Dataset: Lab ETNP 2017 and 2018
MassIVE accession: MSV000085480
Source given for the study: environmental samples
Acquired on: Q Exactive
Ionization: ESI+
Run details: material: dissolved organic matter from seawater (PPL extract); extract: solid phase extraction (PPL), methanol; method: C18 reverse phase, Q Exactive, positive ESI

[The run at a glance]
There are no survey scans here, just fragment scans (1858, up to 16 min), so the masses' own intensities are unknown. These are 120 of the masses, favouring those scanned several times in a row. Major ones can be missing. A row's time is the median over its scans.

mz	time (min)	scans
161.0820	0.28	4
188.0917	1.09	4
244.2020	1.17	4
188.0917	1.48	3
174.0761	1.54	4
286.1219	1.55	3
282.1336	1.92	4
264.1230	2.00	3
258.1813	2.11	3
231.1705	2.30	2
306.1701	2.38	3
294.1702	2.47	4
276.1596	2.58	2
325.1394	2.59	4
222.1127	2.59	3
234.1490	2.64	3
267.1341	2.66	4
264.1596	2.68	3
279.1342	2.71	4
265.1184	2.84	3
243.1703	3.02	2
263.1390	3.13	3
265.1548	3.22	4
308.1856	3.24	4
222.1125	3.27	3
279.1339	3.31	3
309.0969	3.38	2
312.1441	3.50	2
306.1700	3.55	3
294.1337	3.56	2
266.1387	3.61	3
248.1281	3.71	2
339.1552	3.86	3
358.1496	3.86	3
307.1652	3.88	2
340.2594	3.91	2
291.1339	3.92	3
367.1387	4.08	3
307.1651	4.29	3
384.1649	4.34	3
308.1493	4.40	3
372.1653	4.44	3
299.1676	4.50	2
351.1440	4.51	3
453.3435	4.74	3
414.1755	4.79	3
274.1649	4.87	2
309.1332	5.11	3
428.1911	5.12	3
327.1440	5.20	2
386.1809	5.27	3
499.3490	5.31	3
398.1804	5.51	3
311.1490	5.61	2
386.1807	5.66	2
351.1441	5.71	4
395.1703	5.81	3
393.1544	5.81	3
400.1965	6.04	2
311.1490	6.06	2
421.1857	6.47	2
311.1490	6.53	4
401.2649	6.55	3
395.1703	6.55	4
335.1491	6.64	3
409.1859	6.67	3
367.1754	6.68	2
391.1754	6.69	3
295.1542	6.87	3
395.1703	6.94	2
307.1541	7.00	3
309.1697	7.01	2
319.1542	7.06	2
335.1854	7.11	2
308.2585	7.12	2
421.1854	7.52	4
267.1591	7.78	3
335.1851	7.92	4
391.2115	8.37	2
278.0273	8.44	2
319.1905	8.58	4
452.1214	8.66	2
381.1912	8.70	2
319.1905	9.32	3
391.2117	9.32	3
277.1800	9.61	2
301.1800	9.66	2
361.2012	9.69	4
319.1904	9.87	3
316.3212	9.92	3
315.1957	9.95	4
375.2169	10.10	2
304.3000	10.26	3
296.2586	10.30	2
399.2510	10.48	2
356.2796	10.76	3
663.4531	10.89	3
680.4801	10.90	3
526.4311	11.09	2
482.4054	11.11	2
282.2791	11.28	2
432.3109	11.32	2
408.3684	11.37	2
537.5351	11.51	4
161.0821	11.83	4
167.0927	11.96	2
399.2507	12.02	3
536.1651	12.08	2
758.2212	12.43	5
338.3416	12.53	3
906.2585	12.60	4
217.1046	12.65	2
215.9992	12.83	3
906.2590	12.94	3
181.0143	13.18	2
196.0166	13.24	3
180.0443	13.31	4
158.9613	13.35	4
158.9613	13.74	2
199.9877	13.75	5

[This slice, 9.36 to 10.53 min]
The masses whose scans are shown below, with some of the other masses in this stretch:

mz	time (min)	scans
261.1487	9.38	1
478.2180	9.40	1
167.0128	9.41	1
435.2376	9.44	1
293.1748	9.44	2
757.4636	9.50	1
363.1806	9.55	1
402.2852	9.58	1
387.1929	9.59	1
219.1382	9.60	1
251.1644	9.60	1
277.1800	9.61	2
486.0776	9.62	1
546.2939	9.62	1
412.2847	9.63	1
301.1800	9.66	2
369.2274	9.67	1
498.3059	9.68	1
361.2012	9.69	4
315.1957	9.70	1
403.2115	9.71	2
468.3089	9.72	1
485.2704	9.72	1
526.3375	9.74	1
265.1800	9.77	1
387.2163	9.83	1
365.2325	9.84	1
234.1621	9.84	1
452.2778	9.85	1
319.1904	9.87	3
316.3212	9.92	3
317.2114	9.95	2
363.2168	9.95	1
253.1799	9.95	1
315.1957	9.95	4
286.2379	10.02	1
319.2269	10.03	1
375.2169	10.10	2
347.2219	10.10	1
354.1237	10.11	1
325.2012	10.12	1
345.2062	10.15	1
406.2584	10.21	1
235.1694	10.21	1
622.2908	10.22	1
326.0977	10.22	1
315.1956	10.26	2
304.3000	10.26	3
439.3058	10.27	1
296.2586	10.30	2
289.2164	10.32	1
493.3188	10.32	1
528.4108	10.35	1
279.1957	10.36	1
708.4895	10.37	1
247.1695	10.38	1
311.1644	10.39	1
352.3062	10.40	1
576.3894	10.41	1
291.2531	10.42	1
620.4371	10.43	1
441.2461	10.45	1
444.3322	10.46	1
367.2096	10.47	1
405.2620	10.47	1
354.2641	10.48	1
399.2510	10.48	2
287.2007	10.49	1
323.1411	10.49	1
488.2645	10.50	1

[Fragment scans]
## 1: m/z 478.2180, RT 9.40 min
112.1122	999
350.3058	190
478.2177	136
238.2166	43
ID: Fragments with one fitting formula: 112.1122 C7H14N+. Ranked ion formulas (unconfirmed): C23H32N3O8+, score 0.16.

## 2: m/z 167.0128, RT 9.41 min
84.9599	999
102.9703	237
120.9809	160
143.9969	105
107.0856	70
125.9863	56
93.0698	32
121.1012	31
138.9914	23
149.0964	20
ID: Reads as inorganic or metal-containing ion.

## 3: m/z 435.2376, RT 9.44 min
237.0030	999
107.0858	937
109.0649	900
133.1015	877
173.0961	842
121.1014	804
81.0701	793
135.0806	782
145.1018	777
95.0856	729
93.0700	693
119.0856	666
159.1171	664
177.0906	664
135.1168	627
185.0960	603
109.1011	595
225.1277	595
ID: Best ion formula, uncertain: C24H35O7+.
Fragment ions:
81.0701 C6H9+
93.0700 C7H9+
95.0856 C7H11+
107.0858 C8H11+
109.0649 C7H9O+
109.1011 C8H13+
119.0856 C9H11+
121.1014 C9H13+
133.1015 C10H13+
135.0806 C9H11O+
135.1168 C10H15+
145.1018 C11H13+
159.1171 C12H15+
173.0961 C12H13O+
177.0906 C11H13O2+
185.0960 C13H13O+
225.1277 C16H17O+

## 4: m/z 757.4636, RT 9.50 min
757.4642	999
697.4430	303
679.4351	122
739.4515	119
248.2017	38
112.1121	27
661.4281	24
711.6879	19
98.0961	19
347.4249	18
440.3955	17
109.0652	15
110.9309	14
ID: Ion C42H65N2O10+, likely [M+H]+ of C42H64N2O10; structure open.
Possible structures for C42H64N2O10 [M+H]+ (probability):
CNCCNCC1(O)C2OC(=O)C=C2C2C(CC3(O)C2(C)CCC2C3(O)CC3CC(C(C)C4CCCC4)CCC4C(O)CCC2(C=O)C34OC(C)=O)C1O (in silico) 0.05
CNCCNCC1(O)C2OC(=O)C=C2C2C(CC3(OC(C)=O)C2(C)CCC2C3(O)CC3CC(C(C)C4CCCC4)CCC4C(O)CCC2(C=O)C34O)C1O (in silico) 0.03
CNCCNCC1(O)C2OC(=O)C=C2C2C(CC3(O)C2(C)CCC2C3(O)CC3CC(C(C)C4CCCC4)CCC4C(OC(C)=O)CCC2(C=O)C34O)C1O (in silico) 0.03
other 0.89
Fragment ions:
98.0961 C6H12N+
109.0652 C7H9O+
112.1121 C7H14N+
248.2017 C16H26NO+
697.4430 C40H61N2O8+ (loss of C2H4O2)
739.4515 C42H63N2O9+ (loss of H2O)
757.4642 C42H65N2O10+ (precursor)

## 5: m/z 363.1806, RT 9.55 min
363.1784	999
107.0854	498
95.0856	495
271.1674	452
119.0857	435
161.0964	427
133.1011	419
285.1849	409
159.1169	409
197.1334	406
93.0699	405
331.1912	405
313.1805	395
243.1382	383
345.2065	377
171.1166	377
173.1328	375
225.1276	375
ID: Ion C20H27O6+, likely [M+H]+ of C20H26O6; structure open.
Fragment ions:
93.0699 C7H9+
95.0856 C7H11+
107.0854 C8H11+
119.0857 C9H11+
133.1011 C10H13+
159.1169 C12H15+
161.0964 C11H13O+
171.1166 C13H15+ (loss of C7H12O6)
173.1328 C13H17+ (loss of C7H10O6)
197.1334 C15H17+ (loss of C5H10O6)
225.1276 C16H17O+ (loss of C4H10O5)
243.1382 C16H19O2+ (loss of C4H8O4)
285.1849 C19H25O2+ (loss of CH2O4)
363.1784 C20H27O6+ (precursor)

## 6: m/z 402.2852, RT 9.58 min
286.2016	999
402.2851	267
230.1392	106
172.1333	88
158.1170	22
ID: Best ion formula, uncertain: C21H40NO6+.
Fragment ions:
172.1333 C9H18NO2+
230.1392 C11H20NO4+ (loss of C10H20O2)
286.2016 C15H28NO4+ (loss of C6H12O2)
402.2851 C21H40NO6+ (precursor)

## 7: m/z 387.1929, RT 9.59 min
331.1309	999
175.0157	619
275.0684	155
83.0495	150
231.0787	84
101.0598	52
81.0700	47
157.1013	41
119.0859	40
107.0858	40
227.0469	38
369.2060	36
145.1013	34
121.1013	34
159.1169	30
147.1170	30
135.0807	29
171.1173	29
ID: Mass differences fit C4H8 to 331.1309. Fragments with one fitting formula: 101.0598 C5H9O2+, 83.0495 C5H7O+. Ranked ion formulas (unconfirmed): C19H32O6P+, score 0.33.

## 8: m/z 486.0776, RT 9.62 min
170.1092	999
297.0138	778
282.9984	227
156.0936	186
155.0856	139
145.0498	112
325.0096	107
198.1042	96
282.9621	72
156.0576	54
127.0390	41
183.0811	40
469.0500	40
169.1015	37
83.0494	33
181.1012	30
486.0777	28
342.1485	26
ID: Mass differences fit C8H13NO5 to 282.9984. Fragments with one fitting formula: 155.0856 C12H11+, 145.0498 C6H9O4+.

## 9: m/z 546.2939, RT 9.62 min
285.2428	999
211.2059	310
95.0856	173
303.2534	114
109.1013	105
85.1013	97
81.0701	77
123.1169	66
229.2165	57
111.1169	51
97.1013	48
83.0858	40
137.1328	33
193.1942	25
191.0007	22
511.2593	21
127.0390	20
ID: A weak lead: SQMG 14:0, C23H44O11S, [M+NH4]+.
Fragment ions:
81.0701 C6H9+
83.0858 C6H11+
85.1013 C6H13+
95.0856 C7H11+
97.1013 C7H13+
109.1013 C8H13+
111.1169 C8H15+
123.1169 C9H15+
211.2059 C14H27O+
229.2165 C14H29O2+
285.2428 C17H33O3+
303.2534 C17H35O4+

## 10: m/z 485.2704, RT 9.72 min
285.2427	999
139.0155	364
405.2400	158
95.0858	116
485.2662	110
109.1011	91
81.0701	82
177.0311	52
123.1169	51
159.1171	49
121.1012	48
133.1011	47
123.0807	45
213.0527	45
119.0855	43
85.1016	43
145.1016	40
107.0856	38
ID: Fragments with one fitting formula: 123.1169 C9H15+, 109.1011 C8H13+, 95.0858 C7H11+, 81.0701 C6H9+.

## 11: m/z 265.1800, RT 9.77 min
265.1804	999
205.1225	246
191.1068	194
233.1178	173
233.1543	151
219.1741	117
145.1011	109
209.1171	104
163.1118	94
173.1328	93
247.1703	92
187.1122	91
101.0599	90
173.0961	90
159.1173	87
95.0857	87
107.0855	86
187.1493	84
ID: Ion C16H25O3+, likely [M+H]+ of C16H24O3; structure open.
Fragment ions:
95.0857 C7H11+ (loss of C9H14O3)
101.0599 C5H9O2+ (loss of C11H16O)
107.0855 C8H11+ (loss of C8H14O3)
145.1011 C11H13+ (loss of C5H12O3)
159.1173 C12H15+ (loss of C4H10O3)
163.1118 C11H15O+ (loss of C5H10O2)
173.1328 C13H17+ (loss of C3H8O3)
187.1122 C13H15O+
191.1068 C12H15O2+ (loss of C4H10O)
205.1225 C13H17O2+ (loss of C3H8O)
209.1171 C12H17O3+ (loss of C4H8)
219.1741 C15H23O+ (loss of CH2O2)
233.1543 C15H21O2+ (loss of CH4O)
247.1703 C16H23O2+ (loss of H2O)
265.1804 C16H25O3+ (precursor)

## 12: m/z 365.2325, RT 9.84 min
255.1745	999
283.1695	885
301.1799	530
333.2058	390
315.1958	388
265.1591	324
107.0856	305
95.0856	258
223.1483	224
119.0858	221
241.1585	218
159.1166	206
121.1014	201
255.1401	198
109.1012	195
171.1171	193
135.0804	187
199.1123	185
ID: Ion C21H33O5+, likely [M+H]+ of C21H32O5; structure open.
Fragment ions:
95.0856 C7H11+
107.0856 C8H11+
109.1012 C8H13+
119.0858 C9H11+
121.1014 C9H13+
135.0804 C9H11O+
159.1166 C12H15+
171.1171 C13H15+ (loss of C8H18O5)
199.1123 C14H15O+
255.1745 C18H23O+
265.1591 C19H21O+
283.1695 C19H23O2+
301.1799 C19H25O3+
315.1958 C20H27O3+
333.2058 C20H29O4+ (loss of CH4O)

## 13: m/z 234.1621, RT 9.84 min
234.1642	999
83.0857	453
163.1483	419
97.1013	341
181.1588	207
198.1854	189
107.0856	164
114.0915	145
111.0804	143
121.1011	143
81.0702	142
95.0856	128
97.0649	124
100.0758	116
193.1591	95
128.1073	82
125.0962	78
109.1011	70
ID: Mass differences fit HCl to 198.1854. Fragments with one fitting formula: 163.1483 C12H19+, 128.1073 C7H14NO+, 125.0962 C8H13O+, 114.0915 C6H12NO+, 107.0856 C8H11+, 100.0758 C5H10NO+, 97.1013 C7H13+, 97.0649 C6H9O+, 95.0856 C7H11+, 83.0857 C6H11+, 81.0702 C6H9+.

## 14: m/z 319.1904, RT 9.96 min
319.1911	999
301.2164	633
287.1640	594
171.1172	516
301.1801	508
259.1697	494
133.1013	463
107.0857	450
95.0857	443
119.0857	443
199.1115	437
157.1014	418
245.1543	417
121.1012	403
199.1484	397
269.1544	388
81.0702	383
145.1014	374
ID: Ion formula C19H27O4+; adduct and structure open.
Fragment ions:
81.0702 C6H9+
95.0857 C7H11+
107.0857 C8H11+
119.0857 C9H11+
121.1012 C9H13+ (loss of C10H14O4)
133.1013 C10H13+ (loss of C9H14O4)
145.1014 C11H13+ (loss of C8H14O4)
157.1014 C12H13+ (loss of C7H14O4)
171.1172 C13H15+ (loss of C6H12O4)
199.1115 C14H15O+ (loss of C5H12O3)
199.1484 C15H19+ (loss of C4H8O4)
245.1543 C16H21O2+ (loss of C3H6O2)
259.1697 C17H23O2+ (loss of C2H4O2)
269.1544 C18H21O2+
287.1640 C18H23O3+ (loss of CH4O)
301.1801 C19H25O3+ (loss of H2O)
319.1911 C19H27O4+ (precursor)

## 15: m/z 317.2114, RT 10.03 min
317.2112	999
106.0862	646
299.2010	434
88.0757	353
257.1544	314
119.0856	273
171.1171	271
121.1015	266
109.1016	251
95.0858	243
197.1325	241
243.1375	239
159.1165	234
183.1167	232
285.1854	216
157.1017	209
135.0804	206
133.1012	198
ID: Ion formula C20H29O3+; adduct and structure open.
Fragment ions:
95.0858 C7H11+
109.1016 C8H13+
119.0856 C9H11+ (loss of C11H18O3)
121.1015 C9H13+ (loss of C11H16O3)
133.1012 C10H13+ (loss of C10H16O3)
135.0804 C9H11O+ (loss of C11H18O2)
157.1017 C12H13+ (loss of C8H16O3)
159.1165 C12H15+ (loss of C8H14O3)
171.1171 C13H15+ (loss of C7H14O3)
183.1167 C14H15+ (loss of C6H14O3)
197.1325 C15H17+ (loss of C5H12O3)
243.1375 C16H19O2+ (loss of C4H10O)
257.1544 C17H21O2+ (loss of C3H8O)
285.1854 C19H25O2+ (loss of CH4O)
299.2010 C20H27O2+ (loss of H2O)
317.2112 C20H29O3+ (precursor)

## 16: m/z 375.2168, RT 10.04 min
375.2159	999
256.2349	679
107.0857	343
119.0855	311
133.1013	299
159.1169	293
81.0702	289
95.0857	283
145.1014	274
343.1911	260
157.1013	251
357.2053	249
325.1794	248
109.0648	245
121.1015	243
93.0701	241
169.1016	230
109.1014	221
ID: Ion formula C22H31O5+; adduct and structure open.
Fragment ions:
81.0702 C6H9+
93.0701 C7H9+
95.0857 C7H11+
107.0857 C8H11+
109.0648 C7H9O+
109.1014 C8H13+
119.0855 C9H11+
121.1015 C9H13+
133.1013 C10H13+
145.1014 C11H13+
157.1013 C12H13+
159.1169 C12H15+
169.1016 C13H13+
325.1794 C21H25O3+
343.1911 C21H27O4+ (loss of CH4O)
357.2053 C22H29O4+ (loss of H2O)
375.2159 C22H31O5+ (precursor)

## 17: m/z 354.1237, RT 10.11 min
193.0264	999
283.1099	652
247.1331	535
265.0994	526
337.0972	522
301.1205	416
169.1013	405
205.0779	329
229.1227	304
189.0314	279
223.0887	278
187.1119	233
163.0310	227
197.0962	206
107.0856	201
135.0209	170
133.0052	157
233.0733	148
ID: Probably not a sample metabolite as such: calcium adduct ion, CaC16H23N2O3Na+.

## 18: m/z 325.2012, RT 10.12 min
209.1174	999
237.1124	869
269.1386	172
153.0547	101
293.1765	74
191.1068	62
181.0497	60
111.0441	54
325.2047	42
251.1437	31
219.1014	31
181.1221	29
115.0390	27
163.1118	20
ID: Ion C18H29O5+, likely [M+H]+ of C18H28O5; structure open.
Fragment ions:
111.0441 C6H7O2+
153.0547 C8H9O3+ (loss of C10H20O2)
181.0497 C9H9O4+ (loss of C9H20O)
191.1068 C12H15O2+ (loss of C6H14O3)
209.1174 C12H17O3+ (loss of C6H12O2)
237.1124 C13H17O4+ (loss of C5H12O)
269.1386 C14H21O5+ (loss of C4H8)
325.2047 C18H29O5+ (precursor)

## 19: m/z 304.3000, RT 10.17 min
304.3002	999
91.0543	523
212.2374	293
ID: Benzododecinium, CCCCCCCCCCCC[N+](C)(C)Cc1ccccc1 or a close isomer (C21H38N, [M]+). Likely class: Benzene and substituted derivatives.
Fragment ions:
91.0543 C7H7+
212.2374 C14H30N+ (loss of C7H8)
304.3002 C21H38N+ (precursor)

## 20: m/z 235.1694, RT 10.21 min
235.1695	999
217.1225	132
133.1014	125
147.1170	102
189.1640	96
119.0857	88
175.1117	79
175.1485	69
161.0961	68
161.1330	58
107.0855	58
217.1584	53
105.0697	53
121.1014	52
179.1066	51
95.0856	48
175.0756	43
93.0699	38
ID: Ion formula C15H23O2+; adduct and structure open.
Fragment ions:
93.0699 C7H9+ (loss of C8H14O2)
95.0856 C7H11+ (loss of C8H12O2)
105.0697 C8H9+ (loss of C7H14O2)
107.0855 C8H11+ (loss of C7H12O2)
119.0857 C9H11+ (loss of C6H12O2)
121.1014 C9H13+ (loss of C6H10O2)
133.1014 C10H13+ (loss of C5H10O2)
147.1170 C11H15+ (loss of C4H8O2)
161.0961 C11H13O+ (loss of C4H10O)
161.1330 C12H17+ (loss of C3H6O2)
175.1117 C12H15O+ (loss of C3H8O)
175.1485 C13H19+ (loss of C2H4O2)
179.1066 C11H15O2+ (loss of C4H8)
189.1640 C14H21+ (loss of CH2O2)
217.1584 C15H21O+ (loss of H2O)
235.1695 C15H23O2+ (precursor)

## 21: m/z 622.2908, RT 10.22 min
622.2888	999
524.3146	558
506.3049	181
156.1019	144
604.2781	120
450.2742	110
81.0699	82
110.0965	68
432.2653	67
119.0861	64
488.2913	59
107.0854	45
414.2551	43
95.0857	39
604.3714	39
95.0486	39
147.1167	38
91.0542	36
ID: Mass differences fit H3PO4 to 524.3146. Fragments with one fitting formula: 156.1019 C8H14NO2+, 147.1167 C11H15+, 119.0861 C9H11+, 110.0965 C7H12N+, 107.0854 C8H11+, 95.0857 C7H11+, 91.0542 C7H7+, 81.0699 C6H9+. Ranked ion formulas (unconfirmed): C33H46NNaO7P+, score 0.34.

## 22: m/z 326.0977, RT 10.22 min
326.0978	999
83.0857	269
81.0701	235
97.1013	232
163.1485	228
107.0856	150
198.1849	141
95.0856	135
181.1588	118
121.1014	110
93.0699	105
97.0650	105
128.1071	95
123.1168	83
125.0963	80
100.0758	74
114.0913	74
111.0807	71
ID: Fragments with one fitting formula: 128.1071 C7H14NO+, 125.0963 C8H13O+, 123.1168 C9H15+, 121.1014 C9H13+, 114.0913 C6H12NO+, 111.0807 C7H11O+, 107.0856 C8H11+, 100.0758 C5H10NO+, 97.1013 C7H13+, 97.0650 C6H9O+, 95.0856 C7H11+, 93.0699 C7H9+, 83.0857 C6H11+, 81.0701 C6H9+.

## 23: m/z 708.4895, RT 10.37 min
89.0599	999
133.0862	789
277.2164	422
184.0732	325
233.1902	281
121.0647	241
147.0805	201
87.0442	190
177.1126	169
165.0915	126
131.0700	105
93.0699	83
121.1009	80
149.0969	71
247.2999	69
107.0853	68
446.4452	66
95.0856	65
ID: Ranked ion formulas (unconfirmed): C36H70NO12+, score 0.74. Under C36H70NO12+: assigned product ions: 277.2164 C18H29O2+, 233.1902 C16H25O+, 177.1126 C8H17O4+, 165.0915 C10H13O2+, 149.0969 C10H13O+, 147.0805 C10H11O+, 133.0862 C6H13O3+, 131.0700 C6H11O3+, 121.1009 C9H13+, 121.0647 C8H9O+, 107.0853 C8H11+, 95.0856 C7H11+, 93.0699 C7H9+, 89.0599 C4H9O2+, 87.0442 C4H7O2+.

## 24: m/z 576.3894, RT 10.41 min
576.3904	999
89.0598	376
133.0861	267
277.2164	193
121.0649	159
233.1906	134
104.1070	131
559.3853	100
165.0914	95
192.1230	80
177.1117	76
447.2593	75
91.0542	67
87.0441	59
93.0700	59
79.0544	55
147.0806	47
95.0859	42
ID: Ion formula C33H54NO7+; adduct and structure open. A better scan would help confirm this.
Fragment ions:
79.0544 C6H7+
87.0441 C4H7O2+
91.0542 C7H7+
93.0700 C7H9+
95.0859 C7H11+
104.1070 C5H14NO+
121.0649 C8H9O+
147.0806 C10H11O+
165.0914 C10H13O2+
192.1230 C8H18NO4+
233.1906 C16H25O+
277.2164 C18H29O2+
559.3853 C33H53NO6+•
576.3904 C33H54NO7+ (precursor)

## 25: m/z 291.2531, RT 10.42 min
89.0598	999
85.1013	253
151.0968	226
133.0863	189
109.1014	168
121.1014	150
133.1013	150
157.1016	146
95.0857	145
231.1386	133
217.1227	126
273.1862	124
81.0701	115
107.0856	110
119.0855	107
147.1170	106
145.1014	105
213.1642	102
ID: Best ion formula, uncertain: C16H35O4+.
Possible structures for C16H34O4 [M+H]+ (probability):
2-[2-(2-decoxyethoxy)ethoxy]ethanol, CCCCCCCCCCOCCOCCOCCO 0.13
2-[2-[2-(3-methylnonoxy)ethoxy]ethoxy]ethanol, CCCCCCC(C)CCOCCOCCOCCO 0.04
2-[2-[2-(7-methylnonoxy)ethoxy]ethoxy]ethanol, CCC(C)CCCCCCOCCOCCOCCO 0.03
2-[2-[2-(8-methylnonoxy)ethoxy]ethoxy]ethanol, CC(C)CCCCCCCOCCOCCOCCO 0.03
other 0.77
Fragment ions:
81.0701 C6H9+
85.1013 C6H13+
95.0857 C7H11+
107.0856 C8H11+
109.1014 C8H13+
119.0855 C9H11+
121.1014 C9H13+
133.1013 C10H13+
147.1170 C11H15+
151.0968 C6H15O4+ (loss of C10H20)

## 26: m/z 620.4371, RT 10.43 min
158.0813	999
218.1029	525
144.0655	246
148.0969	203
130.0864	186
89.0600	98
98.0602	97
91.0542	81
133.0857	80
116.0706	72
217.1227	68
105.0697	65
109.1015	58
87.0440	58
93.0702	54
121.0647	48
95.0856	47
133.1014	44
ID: Ion formula C32H62NO10+; adduct and structure open. A better scan would help confirm this.
Fragment ions:
87.0440 C4H7O2+
89.0600 C4H9O2+
91.0542 C7H7+
93.0702 C7H9+
95.0856 C7H11+
105.0697 C8H9+
109.1015 C8H13+
121.0647 C8H9O+
133.0857 C6H13O3+
133.1014 C10H13+
158.0813 C7H12NO3+
217.1227 C14H17O2+
218.1029 C9H16NO5+

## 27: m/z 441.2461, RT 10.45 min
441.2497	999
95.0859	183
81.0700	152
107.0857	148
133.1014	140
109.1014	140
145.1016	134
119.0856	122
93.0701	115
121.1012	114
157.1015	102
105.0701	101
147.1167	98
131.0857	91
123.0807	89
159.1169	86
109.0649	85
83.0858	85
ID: Fragments with one fitting formula: 159.1169 C12H15+, 157.1015 C12H13+, 147.1167 C11H15+, 145.1016 C11H13+, 133.1014 C10H13+, 131.0857 C10H11+, 123.0807 C8H11O+, 121.1012 C9H13+, 119.0856 C9H11+, 109.1014 C8H13+, 109.0649 C7H9O+, 107.0857 C8H11+, 105.0701 C8H9+, 95.0859 C7H11+, 93.0701 C7H9+, 83.0858 C6H11+, 81.0700 C6H9+. Ranked ion formulas (unconfirmed): C27H37O3S+, score 0.36; C21H38NaO8+, score 0.12.

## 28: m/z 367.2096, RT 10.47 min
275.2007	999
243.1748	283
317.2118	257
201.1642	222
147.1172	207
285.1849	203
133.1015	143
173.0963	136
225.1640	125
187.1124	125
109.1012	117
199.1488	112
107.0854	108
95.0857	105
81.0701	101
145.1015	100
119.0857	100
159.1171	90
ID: Ion C18H32NaO6+, likely [M+Na]+ of C18H32O6; structure open. A better scan would help confirm this.
Fragment ions:
81.0701 C6H9+
95.0857 C7H11+
107.0854 C8H11+
109.1012 C8H13+
119.0857 C9H11+
133.1015 C10H13+
145.1015 C11H13+
147.1172 C11H15+
159.1171 C12H15+
173.0963 C12H13O+
187.1124 C13H15O+
199.1488 C15H19+
201.1642 C15H21+
225.1640 C17H21+
243.1748 C17H23O+
275.2007 C18H27O2+

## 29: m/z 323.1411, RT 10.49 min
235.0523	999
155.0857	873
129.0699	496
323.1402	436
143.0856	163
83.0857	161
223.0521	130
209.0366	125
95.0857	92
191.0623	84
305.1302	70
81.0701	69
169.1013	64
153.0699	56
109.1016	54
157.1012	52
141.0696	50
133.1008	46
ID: Fragments with one fitting formula: 169.1013 C13H13+, 157.1012 C12H13+, 155.0857 C12H11+, 143.0856 C11H11+, 129.0699 C10H9+, 109.1016 C8H13+, 95.0857 C7H11+, 83.0857 C6H11+, 81.0701 C6H9+. Ranked ion formulas (unconfirmed): C18H24ClO3+, score 0.24.

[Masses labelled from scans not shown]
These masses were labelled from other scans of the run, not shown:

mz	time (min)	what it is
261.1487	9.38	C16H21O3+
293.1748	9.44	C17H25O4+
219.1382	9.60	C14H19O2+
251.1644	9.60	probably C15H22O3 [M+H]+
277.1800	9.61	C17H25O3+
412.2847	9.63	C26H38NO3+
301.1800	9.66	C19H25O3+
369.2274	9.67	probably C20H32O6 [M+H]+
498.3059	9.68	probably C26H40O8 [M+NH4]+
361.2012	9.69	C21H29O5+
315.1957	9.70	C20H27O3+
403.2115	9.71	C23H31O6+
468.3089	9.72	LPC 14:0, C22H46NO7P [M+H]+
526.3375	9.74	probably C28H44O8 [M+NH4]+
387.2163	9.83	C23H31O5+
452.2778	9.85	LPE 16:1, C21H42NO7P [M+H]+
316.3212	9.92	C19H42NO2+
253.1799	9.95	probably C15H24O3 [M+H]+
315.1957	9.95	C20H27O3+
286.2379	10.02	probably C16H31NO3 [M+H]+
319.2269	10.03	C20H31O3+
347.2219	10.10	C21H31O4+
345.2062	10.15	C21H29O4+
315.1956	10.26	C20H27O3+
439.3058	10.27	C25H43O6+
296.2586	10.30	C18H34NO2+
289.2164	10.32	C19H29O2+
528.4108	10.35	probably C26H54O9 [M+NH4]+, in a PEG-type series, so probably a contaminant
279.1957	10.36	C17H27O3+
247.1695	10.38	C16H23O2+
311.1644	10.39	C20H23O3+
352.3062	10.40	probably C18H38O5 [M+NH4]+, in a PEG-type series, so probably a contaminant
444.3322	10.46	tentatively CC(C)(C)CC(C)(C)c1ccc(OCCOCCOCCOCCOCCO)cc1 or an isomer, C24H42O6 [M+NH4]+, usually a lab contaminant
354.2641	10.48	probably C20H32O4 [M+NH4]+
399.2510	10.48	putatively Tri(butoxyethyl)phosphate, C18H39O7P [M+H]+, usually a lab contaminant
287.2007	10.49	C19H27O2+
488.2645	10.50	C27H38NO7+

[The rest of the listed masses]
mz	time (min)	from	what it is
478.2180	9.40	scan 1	unlabelled
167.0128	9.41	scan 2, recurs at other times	probably an inorganic or metal-containing ion (perhaps background, or a peak's tail)
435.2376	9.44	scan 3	tentatively C24H35O7+
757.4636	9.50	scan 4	probably C42H64N2O10 [M+H]+
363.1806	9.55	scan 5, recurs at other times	probably C20H26O6 [M+H]+ (perhaps background, or a peak's tail)
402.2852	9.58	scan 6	tentatively C21H40NO6+
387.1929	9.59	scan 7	unlabelled
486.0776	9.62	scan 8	unlabelled
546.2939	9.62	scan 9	tentatively SQMG 14:0, C23H44O11S [M+NH4]+
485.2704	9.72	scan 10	unlabelled
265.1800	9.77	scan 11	probably C16H24O3 [M+H]+
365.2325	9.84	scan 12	probably C21H32O5 [M+H]+
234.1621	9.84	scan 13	unlabelled
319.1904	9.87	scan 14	C19H27O4+
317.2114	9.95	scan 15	C20H29O3+
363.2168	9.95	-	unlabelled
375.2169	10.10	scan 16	C22H31O5+
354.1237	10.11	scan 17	probably a calcium adduct ion
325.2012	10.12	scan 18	probably C18H28O5 [M+H]+
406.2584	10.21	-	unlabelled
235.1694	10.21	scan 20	C15H23O2+
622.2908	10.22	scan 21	unlabelled
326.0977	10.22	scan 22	unlabelled
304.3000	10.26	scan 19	Benzododecinium or an isomer, C21H38N [M]+, usually a lab contaminant
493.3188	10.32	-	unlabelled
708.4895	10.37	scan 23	unlabelled
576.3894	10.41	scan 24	probably C33H54NO7+
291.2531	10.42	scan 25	tentatively C16H35O4+
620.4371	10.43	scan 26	probably C32H62NO10+
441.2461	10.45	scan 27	unlabelled
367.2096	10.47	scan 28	probably C18H32O6 [M+Na]+
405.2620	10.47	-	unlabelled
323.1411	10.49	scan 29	unlabelled